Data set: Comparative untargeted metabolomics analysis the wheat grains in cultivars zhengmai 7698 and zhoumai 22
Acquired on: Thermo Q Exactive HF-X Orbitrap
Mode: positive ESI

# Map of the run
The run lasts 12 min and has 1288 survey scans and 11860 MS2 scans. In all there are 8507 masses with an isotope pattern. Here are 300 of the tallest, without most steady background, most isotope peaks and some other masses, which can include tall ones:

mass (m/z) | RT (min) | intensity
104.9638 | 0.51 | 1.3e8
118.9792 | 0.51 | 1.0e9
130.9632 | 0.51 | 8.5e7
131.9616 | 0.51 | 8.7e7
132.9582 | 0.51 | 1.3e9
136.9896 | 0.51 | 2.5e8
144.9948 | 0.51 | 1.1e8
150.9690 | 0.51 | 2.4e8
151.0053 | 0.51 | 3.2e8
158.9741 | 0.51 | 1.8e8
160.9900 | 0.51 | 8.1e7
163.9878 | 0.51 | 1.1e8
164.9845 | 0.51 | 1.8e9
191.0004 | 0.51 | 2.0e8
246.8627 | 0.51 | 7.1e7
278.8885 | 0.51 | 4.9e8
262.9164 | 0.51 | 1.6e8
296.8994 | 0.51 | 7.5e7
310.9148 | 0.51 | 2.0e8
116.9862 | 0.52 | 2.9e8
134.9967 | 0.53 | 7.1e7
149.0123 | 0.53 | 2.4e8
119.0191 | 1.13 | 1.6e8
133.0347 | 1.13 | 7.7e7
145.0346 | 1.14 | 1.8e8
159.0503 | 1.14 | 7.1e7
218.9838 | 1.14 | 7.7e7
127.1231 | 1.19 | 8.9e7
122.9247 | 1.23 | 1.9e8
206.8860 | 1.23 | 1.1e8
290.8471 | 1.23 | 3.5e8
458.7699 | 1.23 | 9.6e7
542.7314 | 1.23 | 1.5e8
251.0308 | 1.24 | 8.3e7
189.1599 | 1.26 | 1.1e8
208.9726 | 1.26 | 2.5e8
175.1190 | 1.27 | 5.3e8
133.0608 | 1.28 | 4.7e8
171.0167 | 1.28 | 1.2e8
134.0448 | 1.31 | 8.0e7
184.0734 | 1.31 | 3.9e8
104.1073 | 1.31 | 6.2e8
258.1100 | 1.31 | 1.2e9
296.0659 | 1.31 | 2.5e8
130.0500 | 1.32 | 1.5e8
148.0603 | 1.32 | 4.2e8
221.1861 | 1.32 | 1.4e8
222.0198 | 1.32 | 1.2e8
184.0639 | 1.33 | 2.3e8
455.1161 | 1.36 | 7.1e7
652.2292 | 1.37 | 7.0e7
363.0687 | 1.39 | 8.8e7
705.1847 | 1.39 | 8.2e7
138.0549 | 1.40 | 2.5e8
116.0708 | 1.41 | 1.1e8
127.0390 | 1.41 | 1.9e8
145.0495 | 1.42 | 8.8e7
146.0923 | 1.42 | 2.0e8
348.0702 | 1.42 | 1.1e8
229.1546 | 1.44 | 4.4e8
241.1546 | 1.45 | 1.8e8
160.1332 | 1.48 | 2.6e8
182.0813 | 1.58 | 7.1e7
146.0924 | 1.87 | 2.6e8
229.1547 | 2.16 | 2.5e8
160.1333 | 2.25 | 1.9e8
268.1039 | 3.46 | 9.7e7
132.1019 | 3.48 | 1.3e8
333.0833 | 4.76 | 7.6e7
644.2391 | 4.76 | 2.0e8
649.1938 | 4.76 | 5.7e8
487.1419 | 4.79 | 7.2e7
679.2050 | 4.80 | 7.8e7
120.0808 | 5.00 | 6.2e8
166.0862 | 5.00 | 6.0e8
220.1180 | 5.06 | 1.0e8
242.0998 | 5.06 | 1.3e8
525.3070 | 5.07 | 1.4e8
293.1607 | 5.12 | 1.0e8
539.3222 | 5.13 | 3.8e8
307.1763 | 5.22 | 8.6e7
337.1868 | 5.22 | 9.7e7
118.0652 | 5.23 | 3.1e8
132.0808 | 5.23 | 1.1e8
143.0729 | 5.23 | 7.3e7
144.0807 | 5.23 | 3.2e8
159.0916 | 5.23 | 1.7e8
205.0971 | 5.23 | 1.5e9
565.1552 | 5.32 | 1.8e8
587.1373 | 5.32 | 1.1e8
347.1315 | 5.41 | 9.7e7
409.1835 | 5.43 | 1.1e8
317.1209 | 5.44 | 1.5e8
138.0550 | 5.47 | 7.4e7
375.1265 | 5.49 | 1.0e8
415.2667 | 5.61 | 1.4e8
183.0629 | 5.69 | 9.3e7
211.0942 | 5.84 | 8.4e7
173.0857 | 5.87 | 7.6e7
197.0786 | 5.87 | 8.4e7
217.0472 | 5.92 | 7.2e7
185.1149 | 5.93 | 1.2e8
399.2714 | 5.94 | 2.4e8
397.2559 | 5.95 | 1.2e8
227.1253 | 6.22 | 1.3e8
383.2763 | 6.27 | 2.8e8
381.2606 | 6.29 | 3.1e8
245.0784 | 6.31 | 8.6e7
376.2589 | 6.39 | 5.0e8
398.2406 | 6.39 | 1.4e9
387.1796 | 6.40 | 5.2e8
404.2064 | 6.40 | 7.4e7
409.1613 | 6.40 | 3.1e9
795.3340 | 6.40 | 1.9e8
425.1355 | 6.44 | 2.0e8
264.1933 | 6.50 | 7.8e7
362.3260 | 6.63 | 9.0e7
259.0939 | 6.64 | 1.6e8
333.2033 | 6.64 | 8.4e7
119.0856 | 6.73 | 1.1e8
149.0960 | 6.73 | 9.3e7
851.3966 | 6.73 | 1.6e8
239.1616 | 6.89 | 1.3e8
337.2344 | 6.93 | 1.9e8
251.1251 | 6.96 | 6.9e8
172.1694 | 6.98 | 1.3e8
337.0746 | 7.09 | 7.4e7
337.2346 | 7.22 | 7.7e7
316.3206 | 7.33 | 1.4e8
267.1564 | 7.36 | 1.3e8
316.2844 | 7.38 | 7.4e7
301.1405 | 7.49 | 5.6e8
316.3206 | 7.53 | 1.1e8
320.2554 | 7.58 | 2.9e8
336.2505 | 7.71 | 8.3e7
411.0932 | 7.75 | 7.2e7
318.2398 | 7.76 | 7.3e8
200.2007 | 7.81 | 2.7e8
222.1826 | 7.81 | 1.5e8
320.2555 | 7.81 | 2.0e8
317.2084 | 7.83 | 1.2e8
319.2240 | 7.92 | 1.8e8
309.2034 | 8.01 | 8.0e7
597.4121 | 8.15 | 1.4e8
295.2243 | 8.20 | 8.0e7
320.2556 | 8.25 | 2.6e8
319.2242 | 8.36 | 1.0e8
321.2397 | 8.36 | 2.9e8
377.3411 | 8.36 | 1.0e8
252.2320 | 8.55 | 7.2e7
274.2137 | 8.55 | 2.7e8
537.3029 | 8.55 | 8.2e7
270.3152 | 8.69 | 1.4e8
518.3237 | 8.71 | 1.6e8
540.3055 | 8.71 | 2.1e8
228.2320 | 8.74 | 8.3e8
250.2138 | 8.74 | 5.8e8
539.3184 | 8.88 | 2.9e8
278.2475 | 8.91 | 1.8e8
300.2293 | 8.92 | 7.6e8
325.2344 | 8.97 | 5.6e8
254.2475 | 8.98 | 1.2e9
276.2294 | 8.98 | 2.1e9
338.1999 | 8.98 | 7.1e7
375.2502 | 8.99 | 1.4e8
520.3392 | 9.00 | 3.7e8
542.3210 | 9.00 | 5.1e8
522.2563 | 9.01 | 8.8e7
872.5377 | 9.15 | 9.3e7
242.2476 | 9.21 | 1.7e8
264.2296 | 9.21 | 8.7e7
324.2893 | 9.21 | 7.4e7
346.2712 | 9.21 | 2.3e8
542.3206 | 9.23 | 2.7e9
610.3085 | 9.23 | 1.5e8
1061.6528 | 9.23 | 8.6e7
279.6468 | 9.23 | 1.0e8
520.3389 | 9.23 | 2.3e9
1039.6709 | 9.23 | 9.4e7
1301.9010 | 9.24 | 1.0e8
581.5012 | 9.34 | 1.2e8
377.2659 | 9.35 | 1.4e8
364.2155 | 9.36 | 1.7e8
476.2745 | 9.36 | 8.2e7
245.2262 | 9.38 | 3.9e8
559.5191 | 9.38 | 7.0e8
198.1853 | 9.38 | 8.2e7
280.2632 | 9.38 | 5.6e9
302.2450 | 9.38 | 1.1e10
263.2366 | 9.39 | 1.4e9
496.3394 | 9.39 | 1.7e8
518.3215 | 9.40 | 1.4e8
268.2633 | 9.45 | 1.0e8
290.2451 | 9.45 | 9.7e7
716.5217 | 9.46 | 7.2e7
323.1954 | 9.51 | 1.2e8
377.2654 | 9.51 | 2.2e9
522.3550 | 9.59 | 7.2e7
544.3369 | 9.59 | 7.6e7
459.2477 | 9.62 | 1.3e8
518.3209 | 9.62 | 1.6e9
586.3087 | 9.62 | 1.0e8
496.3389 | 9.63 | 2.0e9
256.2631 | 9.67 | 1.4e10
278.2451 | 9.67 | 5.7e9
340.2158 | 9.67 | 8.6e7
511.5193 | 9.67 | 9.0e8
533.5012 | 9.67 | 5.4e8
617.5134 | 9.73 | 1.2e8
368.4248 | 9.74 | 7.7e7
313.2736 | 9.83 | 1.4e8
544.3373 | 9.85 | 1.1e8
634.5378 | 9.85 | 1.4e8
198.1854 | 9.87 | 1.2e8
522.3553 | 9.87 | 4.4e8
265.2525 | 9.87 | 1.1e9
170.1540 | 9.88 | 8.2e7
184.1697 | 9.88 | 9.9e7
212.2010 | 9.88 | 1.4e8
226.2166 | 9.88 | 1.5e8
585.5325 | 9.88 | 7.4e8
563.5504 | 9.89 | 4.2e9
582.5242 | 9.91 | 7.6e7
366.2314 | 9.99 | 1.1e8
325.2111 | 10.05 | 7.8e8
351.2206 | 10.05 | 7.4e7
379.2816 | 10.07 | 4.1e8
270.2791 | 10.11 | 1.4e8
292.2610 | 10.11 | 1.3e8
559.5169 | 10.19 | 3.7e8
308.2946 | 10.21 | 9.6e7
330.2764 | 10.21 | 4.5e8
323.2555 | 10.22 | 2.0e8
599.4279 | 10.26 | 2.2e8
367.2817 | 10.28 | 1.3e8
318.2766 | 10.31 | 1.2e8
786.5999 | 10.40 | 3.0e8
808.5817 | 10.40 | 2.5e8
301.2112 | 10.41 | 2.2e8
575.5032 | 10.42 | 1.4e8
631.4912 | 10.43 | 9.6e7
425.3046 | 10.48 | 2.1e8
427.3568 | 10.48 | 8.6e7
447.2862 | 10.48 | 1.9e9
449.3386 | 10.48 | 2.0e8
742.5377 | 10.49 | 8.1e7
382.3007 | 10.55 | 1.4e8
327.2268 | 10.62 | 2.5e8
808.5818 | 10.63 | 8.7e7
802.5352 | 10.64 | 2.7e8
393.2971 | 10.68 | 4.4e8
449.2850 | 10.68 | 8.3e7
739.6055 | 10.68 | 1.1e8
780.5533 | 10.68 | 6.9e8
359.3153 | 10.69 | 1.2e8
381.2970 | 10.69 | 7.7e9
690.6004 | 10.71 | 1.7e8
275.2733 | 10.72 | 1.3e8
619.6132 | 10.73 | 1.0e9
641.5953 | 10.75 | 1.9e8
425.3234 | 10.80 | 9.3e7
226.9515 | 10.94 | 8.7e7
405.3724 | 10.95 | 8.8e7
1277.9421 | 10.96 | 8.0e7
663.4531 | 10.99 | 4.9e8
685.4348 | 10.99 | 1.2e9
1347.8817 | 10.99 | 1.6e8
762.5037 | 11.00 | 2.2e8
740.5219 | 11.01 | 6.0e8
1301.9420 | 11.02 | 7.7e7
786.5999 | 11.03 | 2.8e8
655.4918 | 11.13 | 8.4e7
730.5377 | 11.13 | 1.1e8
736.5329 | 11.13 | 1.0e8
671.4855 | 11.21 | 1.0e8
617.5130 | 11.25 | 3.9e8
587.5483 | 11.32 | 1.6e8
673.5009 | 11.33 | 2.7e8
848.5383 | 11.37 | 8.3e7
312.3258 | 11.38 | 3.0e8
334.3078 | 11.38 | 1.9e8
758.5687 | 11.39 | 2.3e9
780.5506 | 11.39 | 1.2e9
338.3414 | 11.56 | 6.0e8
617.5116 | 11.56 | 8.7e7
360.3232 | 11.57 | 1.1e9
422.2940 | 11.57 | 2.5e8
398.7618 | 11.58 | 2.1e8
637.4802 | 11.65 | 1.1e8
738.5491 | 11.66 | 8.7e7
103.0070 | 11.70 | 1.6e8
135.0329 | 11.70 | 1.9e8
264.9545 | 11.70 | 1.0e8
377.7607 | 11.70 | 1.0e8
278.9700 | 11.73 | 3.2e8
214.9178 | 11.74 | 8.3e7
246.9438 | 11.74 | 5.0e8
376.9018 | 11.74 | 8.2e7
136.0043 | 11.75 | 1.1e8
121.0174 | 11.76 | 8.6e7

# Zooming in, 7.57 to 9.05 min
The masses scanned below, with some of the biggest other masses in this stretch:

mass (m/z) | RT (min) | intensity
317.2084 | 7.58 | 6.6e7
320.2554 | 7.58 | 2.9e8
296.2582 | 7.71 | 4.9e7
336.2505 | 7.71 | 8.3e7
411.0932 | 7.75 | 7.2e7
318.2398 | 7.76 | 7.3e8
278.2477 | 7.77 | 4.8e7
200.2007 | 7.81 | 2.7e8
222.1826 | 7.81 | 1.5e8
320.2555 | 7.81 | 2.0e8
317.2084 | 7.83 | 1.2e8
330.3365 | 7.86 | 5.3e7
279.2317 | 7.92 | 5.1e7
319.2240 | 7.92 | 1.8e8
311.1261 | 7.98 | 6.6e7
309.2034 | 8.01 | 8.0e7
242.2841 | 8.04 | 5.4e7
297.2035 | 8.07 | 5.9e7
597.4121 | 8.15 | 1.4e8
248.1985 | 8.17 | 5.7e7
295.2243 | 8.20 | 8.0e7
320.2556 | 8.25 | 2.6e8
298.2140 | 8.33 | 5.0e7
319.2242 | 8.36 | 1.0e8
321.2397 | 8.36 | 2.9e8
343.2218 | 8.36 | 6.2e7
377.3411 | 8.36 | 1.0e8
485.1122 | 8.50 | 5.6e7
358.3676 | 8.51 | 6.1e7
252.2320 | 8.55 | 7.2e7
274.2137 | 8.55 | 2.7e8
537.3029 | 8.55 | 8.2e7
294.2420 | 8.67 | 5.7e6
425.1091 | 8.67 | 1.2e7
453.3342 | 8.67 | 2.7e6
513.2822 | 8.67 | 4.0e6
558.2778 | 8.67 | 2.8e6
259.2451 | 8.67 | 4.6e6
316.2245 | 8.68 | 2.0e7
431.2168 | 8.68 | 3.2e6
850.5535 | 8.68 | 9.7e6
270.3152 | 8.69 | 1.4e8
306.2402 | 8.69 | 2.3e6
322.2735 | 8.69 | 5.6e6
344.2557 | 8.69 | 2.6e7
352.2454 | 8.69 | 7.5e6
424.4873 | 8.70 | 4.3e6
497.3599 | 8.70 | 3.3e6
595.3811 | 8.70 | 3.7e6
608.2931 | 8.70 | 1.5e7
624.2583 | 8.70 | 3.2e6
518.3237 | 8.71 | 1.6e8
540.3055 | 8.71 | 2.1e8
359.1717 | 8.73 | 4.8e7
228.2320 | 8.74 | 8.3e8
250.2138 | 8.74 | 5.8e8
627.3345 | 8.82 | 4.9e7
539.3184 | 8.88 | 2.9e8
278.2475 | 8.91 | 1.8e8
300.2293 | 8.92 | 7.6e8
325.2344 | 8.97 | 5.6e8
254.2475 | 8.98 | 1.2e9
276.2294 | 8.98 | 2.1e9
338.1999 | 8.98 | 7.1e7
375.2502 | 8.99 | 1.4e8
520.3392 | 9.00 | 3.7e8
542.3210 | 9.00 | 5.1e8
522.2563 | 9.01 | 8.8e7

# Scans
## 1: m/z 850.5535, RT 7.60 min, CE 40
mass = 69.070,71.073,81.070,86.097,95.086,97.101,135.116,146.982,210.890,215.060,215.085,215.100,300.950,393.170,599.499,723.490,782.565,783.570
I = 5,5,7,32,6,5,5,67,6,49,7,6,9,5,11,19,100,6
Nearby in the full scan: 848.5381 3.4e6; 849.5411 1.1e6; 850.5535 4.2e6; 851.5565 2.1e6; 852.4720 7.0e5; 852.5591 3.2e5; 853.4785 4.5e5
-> Fragments with one fitting formula: 97.101 C7H13+, 95.086 C7H11+, 86.097 C5H12N+, 81.070 C6H9+. No formula scored well. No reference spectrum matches.

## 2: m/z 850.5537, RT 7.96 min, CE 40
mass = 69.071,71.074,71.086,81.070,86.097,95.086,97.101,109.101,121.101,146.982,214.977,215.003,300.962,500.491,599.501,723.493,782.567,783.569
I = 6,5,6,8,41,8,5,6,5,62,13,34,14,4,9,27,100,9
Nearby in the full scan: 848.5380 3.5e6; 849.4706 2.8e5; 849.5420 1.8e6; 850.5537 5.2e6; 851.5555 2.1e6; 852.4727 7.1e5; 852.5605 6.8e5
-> Fragments with one fitting formula: 109.101 C8H13+, 95.086 C7H11+, 86.097 C5H12N+, 81.070 C6H9+, 71.086 C5H11+, 69.071 C5H9+. No formula scored well. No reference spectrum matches.

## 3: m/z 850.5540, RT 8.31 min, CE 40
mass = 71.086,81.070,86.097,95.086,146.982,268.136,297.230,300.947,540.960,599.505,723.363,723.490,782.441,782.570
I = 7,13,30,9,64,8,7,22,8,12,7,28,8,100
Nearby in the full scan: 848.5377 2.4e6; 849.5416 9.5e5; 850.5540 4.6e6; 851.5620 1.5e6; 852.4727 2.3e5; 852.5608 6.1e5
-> Fragments with one fitting formula: 95.086 C7H11+, 86.097 C5H12N+, 81.070 C6H9+, 71.086 C5H11+. No formula scored well. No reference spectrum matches.

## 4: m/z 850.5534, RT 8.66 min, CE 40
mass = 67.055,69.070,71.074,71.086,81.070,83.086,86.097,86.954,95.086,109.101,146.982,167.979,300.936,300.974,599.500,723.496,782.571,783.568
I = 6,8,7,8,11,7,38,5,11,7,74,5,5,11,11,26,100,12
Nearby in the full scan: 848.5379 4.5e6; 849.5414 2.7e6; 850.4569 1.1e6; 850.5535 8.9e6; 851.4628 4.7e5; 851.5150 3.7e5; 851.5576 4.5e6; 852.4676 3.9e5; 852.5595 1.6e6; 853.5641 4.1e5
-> Fragments with one fitting formula: 109.101 C8H13+, 95.086 C7H11+, 86.097 C5H12N+, 83.086 C6H11+, 81.070 C6H9+, 71.086 C5H11+, 69.070 C5H9+, 67.055 C5H7+. No formula scored well. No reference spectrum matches.

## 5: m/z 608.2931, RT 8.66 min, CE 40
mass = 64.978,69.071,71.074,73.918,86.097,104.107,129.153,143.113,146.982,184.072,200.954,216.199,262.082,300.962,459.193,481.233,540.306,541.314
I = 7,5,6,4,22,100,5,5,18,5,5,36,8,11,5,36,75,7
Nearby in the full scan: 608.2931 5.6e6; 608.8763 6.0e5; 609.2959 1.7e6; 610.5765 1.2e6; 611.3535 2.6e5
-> Fragments with one fitting formula: 104.107 C5H14NO+, 86.097 C5H12N+, 69.071 C5H9+. No formula scored well. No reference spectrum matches.

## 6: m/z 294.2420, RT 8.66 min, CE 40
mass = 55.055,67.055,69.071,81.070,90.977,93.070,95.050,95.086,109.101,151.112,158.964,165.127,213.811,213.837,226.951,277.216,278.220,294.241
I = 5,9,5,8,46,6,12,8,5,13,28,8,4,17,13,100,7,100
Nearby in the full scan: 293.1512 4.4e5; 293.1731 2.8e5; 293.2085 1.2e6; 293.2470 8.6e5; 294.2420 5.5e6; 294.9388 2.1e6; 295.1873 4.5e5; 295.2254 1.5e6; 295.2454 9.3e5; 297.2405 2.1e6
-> Precursor loses NH3 to 277.216. Fragments with one fitting formula: 95.086 C7H11+, 95.050 C6H7O+, 93.070 C7H9+, 81.070 C6H9+, 69.071 C5H9+, 67.055 C5H7+. No formula scored well. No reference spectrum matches.

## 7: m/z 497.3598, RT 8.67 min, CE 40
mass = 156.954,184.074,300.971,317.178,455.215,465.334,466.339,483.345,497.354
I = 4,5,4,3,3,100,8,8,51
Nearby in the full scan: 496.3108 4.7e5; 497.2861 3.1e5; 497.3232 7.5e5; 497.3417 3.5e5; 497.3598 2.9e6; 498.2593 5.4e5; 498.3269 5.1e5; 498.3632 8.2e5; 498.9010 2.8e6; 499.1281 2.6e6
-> Precursor loses CH4O to 465.334. Ranked ion formulas (unconfirmed): C25H54O7P+ 0.56. Top candidate: [M+H]+ of C25H53O7P. Assuming C25H54O7P+: fragment formulas: 483.345 C24H52O7P+, 465.334 C24H50O6P+. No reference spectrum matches.

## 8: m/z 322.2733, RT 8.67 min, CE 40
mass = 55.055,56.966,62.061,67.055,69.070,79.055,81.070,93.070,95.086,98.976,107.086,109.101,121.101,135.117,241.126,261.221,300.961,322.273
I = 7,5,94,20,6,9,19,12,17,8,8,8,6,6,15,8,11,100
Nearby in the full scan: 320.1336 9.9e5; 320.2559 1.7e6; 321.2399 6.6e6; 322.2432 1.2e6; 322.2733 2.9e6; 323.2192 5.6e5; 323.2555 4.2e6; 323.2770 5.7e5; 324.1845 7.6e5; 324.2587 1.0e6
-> Lipid NAE 18:3 (C20H35NO2, [M+H]+), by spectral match. Belongs to N-acylethanolamine.
Peak formulas, by exact mass:
- 322.273 precursor
- 135.117 C10H15+ (loss of C10H21NO2)
- 121.101 C9H13+
- 109.101 C8H13+
- 107.086 C8H11+
- 95.086 C7H11+
- 93.070 C7H9+
- 81.070 C6H9+
- 79.055 C6H7+
- 69.070 C5H9+
- 67.055 C5H7+
- 62.061 C2H8NO+
- 55.055 C4H7+

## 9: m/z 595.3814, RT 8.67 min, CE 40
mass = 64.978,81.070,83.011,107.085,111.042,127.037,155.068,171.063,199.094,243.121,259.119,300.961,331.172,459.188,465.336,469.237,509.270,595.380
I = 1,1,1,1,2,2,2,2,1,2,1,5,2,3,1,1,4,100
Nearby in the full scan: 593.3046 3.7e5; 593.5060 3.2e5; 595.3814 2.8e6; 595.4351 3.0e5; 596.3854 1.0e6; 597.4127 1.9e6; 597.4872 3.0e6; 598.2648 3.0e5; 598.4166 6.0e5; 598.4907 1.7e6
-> Likely formula C31H56O9 ([M+Na]+, ion C31H56NaO9+). Class: Benzene and substituted derivatives.
Candidates for C31H56O9 [M+Na]+, with the chance of each:
- 0.10 CCCCCCC(C)(C)c1ccc(OCCOCCOCCOCCOCCOCCOCCOCCO)cc1
- 0.07 CCCCCCCCCc1ccc(OCCOCCOCCOCCOCCOCCOCCOCCO)cc1
- 0.83 something else
Peak formulas, by exact mass:
- 595.380 precursor
- 331.172 C14H28NaO7+
- 259.119 C12H19O6+
- 243.121 C10H20NaO5+
- 199.094 C8H16NaO4+
- 171.063 C6H12NaO4+
- 155.068 C6H12NaO3+
- 127.037 C4H8NaO3+
- 111.042 C4H8NaO2+
- 107.085 C8H11+
- 83.011 C2H4NaO2+
- 81.070 C6H9+

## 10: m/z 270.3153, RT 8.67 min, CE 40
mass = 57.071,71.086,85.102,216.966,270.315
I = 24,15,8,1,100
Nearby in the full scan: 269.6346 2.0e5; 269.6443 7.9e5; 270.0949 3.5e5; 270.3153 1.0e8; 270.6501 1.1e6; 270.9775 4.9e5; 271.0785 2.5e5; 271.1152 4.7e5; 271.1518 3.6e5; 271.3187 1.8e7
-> Composition C18H40N+; not identified further. Class: Organonitrogen compounds.
Peak formulas, by exact mass:
- 270.315 precursor
- 85.102 C6H13+ (loss of C12H27N)
- 71.086 C5H11+ (loss of C13H29N)
- 57.071 C4H9+

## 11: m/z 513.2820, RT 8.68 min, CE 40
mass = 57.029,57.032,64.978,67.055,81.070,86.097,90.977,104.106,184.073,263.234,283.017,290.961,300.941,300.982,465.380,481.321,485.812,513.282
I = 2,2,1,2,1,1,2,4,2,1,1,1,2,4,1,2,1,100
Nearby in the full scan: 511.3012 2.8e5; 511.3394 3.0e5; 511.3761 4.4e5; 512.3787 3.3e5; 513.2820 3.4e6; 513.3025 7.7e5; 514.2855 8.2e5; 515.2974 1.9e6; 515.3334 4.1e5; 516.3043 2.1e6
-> Fragments with one fitting formula: 86.097 C5H12N+, 81.070 C6H9+, 67.055 C5H7+. No formula scored well. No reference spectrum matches.

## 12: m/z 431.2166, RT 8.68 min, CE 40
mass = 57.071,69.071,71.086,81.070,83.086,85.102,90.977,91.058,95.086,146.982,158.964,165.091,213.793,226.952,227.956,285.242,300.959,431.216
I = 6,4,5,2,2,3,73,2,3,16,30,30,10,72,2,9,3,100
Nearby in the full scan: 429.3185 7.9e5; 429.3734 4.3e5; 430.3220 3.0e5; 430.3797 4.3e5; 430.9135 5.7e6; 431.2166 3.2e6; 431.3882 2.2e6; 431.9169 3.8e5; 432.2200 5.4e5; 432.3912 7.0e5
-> Fragments with one fitting formula: 71.086 C5H11+, 69.071 C5H9+, 57.071 C4H9+. No formula scored well. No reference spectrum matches. The spectrum may be mixed.

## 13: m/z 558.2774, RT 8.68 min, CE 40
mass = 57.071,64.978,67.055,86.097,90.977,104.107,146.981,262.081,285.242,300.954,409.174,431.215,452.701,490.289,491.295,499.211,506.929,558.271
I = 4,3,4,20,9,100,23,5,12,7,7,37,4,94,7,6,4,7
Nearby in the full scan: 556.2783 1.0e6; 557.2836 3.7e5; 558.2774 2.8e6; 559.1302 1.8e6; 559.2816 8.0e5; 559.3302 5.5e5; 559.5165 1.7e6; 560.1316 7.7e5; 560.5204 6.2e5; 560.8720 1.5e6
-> Fragments with one fitting formula: 104.107 C5H14NO+, 86.097 C5H12N+. No formula scored well. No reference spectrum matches.

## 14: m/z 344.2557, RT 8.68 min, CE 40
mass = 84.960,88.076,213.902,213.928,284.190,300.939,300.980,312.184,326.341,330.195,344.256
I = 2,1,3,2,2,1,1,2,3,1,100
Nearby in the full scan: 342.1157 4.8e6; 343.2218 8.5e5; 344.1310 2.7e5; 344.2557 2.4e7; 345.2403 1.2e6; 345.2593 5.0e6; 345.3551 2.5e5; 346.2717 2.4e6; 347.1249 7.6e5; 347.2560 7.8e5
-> Composition C20H35NNaO2+; not identified further. This ion alone may not settle the call.

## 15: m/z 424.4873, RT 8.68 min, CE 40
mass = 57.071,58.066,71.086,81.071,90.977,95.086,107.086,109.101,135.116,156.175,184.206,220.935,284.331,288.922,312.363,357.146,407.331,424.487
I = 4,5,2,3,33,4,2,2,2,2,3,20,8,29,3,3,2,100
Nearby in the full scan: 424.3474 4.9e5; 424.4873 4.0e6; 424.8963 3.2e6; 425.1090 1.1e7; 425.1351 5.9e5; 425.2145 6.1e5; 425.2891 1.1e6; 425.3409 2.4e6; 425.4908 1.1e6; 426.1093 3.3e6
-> Likely formula C29H62N ([M]+, ion C29H62N+). The spectrum may be mixed.

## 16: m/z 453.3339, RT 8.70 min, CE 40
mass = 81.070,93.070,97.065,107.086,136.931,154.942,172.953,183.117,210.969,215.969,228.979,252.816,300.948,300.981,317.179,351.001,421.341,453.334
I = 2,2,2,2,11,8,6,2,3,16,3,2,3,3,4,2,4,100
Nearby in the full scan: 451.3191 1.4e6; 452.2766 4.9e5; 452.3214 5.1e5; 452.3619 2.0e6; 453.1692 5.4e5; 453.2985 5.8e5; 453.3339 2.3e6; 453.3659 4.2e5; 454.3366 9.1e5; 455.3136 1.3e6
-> Fragments with one fitting formula: 107.086 C8H11+, 93.070 C7H9+, 81.070 C6H9+. No formula scored well. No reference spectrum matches.

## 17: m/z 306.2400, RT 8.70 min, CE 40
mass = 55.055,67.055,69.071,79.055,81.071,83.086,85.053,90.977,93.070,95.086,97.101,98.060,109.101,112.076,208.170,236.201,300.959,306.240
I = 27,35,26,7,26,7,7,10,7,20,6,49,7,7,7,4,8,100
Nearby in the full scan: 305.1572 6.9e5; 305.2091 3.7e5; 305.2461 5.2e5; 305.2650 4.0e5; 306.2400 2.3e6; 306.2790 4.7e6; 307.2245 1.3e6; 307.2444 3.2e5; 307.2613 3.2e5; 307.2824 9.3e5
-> Fragments with one fitting formula: 109.101 C8H13+, 98.060 C5H8NO+, 97.101 C7H13+, 95.086 C7H11+, 93.070 C7H9+, 83.086 C6H11+, 81.071 C6H9+, 79.055 C6H7+, 69.071 C5H9+, 67.055 C5H7+, 55.055 C4H7+. No formula scored well. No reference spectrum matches. The spectrum may be mixed.

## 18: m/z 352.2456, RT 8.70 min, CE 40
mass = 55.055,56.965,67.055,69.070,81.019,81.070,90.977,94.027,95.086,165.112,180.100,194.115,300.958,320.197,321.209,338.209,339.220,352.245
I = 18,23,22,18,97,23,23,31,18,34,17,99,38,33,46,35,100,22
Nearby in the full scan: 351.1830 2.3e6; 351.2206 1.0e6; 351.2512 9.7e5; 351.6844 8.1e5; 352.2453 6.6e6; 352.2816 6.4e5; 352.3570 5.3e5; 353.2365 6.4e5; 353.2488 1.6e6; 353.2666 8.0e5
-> Ion formula probably C18H35NNaO4+. This ion alone may not settle the call.
Peak formulas, by exact mass:
- 352.245 precursor
- 194.115 C9H17NNaO2+ (loss of C9H18O2)
- 180.100 C8H15NNaO2+ (loss of C10H20O2)
- 165.112 C7H17O4+ (loss of C11H18NNa)
- 95.086 C7H11+
- 94.027 C3H5NNaO+
- 81.070 C6H9+
- 69.070 C5H9+
- 67.055 C5H7+
- 55.055 C4H7+

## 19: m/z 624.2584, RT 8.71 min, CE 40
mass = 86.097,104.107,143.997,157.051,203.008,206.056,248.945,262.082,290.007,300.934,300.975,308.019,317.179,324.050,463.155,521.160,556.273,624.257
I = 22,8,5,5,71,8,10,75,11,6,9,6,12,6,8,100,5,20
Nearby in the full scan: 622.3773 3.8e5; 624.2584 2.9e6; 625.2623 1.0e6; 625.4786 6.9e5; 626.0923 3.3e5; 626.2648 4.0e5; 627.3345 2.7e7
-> Fragments with one fitting formula: 104.107 C5H14NO+, 86.097 C5H12N+. No formula scored well. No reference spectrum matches.

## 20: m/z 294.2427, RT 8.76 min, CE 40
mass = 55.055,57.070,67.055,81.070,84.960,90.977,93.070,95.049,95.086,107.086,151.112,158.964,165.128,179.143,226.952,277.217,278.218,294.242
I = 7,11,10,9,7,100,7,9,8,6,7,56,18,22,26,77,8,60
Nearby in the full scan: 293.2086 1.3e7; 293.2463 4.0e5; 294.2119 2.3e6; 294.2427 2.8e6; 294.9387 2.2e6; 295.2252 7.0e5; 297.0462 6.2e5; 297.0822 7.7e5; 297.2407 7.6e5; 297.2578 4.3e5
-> Composition C18H32NO2+; not identified further. This scan alone may not settle the call. The spectrum may be mixed.

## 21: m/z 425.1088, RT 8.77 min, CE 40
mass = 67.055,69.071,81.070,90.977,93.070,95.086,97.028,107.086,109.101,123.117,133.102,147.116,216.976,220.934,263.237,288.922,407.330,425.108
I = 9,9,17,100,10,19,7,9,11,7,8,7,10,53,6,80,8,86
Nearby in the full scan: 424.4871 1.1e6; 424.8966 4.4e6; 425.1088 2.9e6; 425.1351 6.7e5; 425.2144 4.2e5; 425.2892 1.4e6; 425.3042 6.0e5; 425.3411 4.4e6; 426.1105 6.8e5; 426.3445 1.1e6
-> Fragments with one fitting formula: 133.102 C10H13+, 123.117 C9H15+, 109.101 C8H13+, 107.086 C8H11+, 95.086 C7H11+, 93.070 C7H9+, 81.070 C6H9+, 69.071 C5H9+, 67.055 C5H7+. No formula scored well. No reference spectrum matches. The spectrum may be mixed.

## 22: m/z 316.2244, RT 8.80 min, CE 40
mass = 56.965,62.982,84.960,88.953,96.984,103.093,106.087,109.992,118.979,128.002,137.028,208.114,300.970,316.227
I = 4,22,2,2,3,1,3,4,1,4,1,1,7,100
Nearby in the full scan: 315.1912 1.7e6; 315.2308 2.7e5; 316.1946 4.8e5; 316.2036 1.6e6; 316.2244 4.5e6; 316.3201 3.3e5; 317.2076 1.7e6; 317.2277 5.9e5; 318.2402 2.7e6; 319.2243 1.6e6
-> Composition C18H31NNaO2+; not identified further. This ion alone may not settle the call.

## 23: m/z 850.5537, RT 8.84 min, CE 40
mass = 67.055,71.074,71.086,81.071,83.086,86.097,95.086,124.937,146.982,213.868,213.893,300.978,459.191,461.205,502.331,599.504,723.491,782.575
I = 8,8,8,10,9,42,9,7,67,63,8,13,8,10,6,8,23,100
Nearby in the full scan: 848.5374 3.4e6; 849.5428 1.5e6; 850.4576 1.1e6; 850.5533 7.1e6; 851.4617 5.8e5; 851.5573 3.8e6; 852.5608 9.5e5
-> Fragments with one fitting formula: 95.086 C7H11+, 86.097 C5H12N+, 83.086 C6H11+, 81.071 C6H9+, 71.086 C5H11+, 67.055 C5H7+. No formula scored well. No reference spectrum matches.

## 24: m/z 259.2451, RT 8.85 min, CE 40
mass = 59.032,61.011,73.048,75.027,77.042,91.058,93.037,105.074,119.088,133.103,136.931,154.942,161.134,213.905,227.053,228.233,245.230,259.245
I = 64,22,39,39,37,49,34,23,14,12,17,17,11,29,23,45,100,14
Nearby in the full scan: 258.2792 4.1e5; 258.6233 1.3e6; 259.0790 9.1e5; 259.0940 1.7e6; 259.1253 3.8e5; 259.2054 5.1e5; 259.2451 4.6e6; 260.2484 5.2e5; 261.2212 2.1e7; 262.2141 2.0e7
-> No formula scored well. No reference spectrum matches. The spectrum may be mixed.

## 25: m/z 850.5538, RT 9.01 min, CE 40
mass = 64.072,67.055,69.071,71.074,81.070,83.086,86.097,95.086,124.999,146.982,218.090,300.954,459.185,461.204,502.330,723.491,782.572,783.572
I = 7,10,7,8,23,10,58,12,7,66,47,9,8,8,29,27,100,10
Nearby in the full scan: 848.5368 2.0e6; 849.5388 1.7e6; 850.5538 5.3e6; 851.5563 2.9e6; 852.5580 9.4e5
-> Fragments with one fitting formula: 95.086 C7H11+, 86.097 C5H12N+, 83.086 C6H11+, 81.070 C6H9+, 69.071 C5H9+, 67.055 C5H7+. No formula scored well. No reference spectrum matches.

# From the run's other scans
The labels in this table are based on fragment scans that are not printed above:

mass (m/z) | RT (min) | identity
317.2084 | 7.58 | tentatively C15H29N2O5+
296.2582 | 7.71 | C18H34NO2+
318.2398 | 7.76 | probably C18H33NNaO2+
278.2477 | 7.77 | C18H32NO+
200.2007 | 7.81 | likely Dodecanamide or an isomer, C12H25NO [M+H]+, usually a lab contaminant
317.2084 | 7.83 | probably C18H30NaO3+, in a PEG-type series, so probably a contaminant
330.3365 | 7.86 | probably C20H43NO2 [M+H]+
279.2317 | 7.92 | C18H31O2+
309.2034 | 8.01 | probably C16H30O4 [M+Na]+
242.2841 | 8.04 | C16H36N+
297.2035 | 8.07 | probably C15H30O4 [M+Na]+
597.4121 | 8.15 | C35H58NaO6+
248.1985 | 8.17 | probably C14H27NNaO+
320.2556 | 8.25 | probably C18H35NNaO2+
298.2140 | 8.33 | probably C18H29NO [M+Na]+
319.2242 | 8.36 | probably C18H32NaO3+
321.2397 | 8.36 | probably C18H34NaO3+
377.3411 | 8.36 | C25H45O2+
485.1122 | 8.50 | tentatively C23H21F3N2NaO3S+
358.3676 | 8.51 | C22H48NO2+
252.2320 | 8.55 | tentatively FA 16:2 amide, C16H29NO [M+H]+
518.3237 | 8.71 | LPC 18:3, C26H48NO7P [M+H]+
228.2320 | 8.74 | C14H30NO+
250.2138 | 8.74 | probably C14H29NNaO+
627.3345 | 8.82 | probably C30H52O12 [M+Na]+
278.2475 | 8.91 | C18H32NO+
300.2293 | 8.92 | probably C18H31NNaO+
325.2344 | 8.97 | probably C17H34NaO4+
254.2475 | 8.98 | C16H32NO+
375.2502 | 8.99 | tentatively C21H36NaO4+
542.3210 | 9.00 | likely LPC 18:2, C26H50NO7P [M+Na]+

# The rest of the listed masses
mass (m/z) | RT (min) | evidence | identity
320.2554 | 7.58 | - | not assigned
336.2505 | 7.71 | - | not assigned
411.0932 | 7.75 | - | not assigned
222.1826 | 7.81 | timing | probably [M+Na]+ of the molecule that gives 200.2007 (likely Dodecanamide or an isomer), usually a lab contaminant
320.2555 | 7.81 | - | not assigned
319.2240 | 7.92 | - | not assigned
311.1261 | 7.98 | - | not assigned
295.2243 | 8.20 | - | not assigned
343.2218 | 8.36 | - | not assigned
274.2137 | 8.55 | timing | probably [M+Na]+ of the molecule that gives 252.2320 (tentatively FA 16:2 amide)
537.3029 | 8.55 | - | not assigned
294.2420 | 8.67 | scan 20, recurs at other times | probably C18H32NO2+ (the spectrum may be mixed) (perhaps background, or a peak's tail)
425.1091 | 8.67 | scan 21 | not assigned
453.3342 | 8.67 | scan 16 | not assigned
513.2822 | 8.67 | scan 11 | not assigned
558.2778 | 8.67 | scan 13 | not assigned
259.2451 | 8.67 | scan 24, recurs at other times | not assigned (perhaps background, or a peak's tail)
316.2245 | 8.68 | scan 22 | probably C18H31NNaO2+
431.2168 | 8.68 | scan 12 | not assigned
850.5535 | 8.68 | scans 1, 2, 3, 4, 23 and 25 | not assigned
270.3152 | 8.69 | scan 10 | C18H40N+
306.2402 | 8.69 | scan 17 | not assigned
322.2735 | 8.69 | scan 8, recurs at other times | putatively NAE 18:3, C20H35NO2 [M+H]+ (perhaps background, or a peak's tail)
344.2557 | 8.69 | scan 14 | probably C20H35NNaO2+
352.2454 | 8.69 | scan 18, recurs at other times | tentatively C18H35NNaO4+ (perhaps background, or a peak's tail)
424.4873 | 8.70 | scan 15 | probably C29H62N [M]+ (the spectrum may be mixed)
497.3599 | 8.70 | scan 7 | not assigned
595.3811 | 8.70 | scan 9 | probably C31H56O9 [M+Na]+
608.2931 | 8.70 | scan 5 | not assigned
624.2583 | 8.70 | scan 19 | not assigned
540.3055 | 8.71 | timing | probably [M+Na]+ of the molecule that gives 518.3237 (LPC 18:3)
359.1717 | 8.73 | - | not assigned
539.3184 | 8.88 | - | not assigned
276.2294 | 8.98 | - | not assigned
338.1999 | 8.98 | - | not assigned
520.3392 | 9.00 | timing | probably [M+H]+ of the molecule that gives 542.3210 (likely LPC 18:2)
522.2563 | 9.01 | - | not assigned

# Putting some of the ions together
- At 7.81 min, 2 masses probably come from one molecule, likely Dodecanamide or an isomer (C12H25NO), usually a lab contaminant: 200.2007 [M+H]+ and 222.1826 [M+Na]+.
- At 8.55 min, 2 masses probably come from one molecule, tentatively FA 16:2 amide (C16H29NO): 252.2320 [M+H]+ and 274.2137 [M+Na]+.
- At 8.71 min, 2 masses probably come from one molecule, LPC 18:3 (C26H48NO7P): 518.3237 [M+H]+ and 540.3055 [M+Na]+.
- At 9.00 min, 2 masses probably come from one molecule, likely LPC 18:2 (C26H50NO7P): 542.3210 [M+Na]+ and 520.3392 [M+H]+.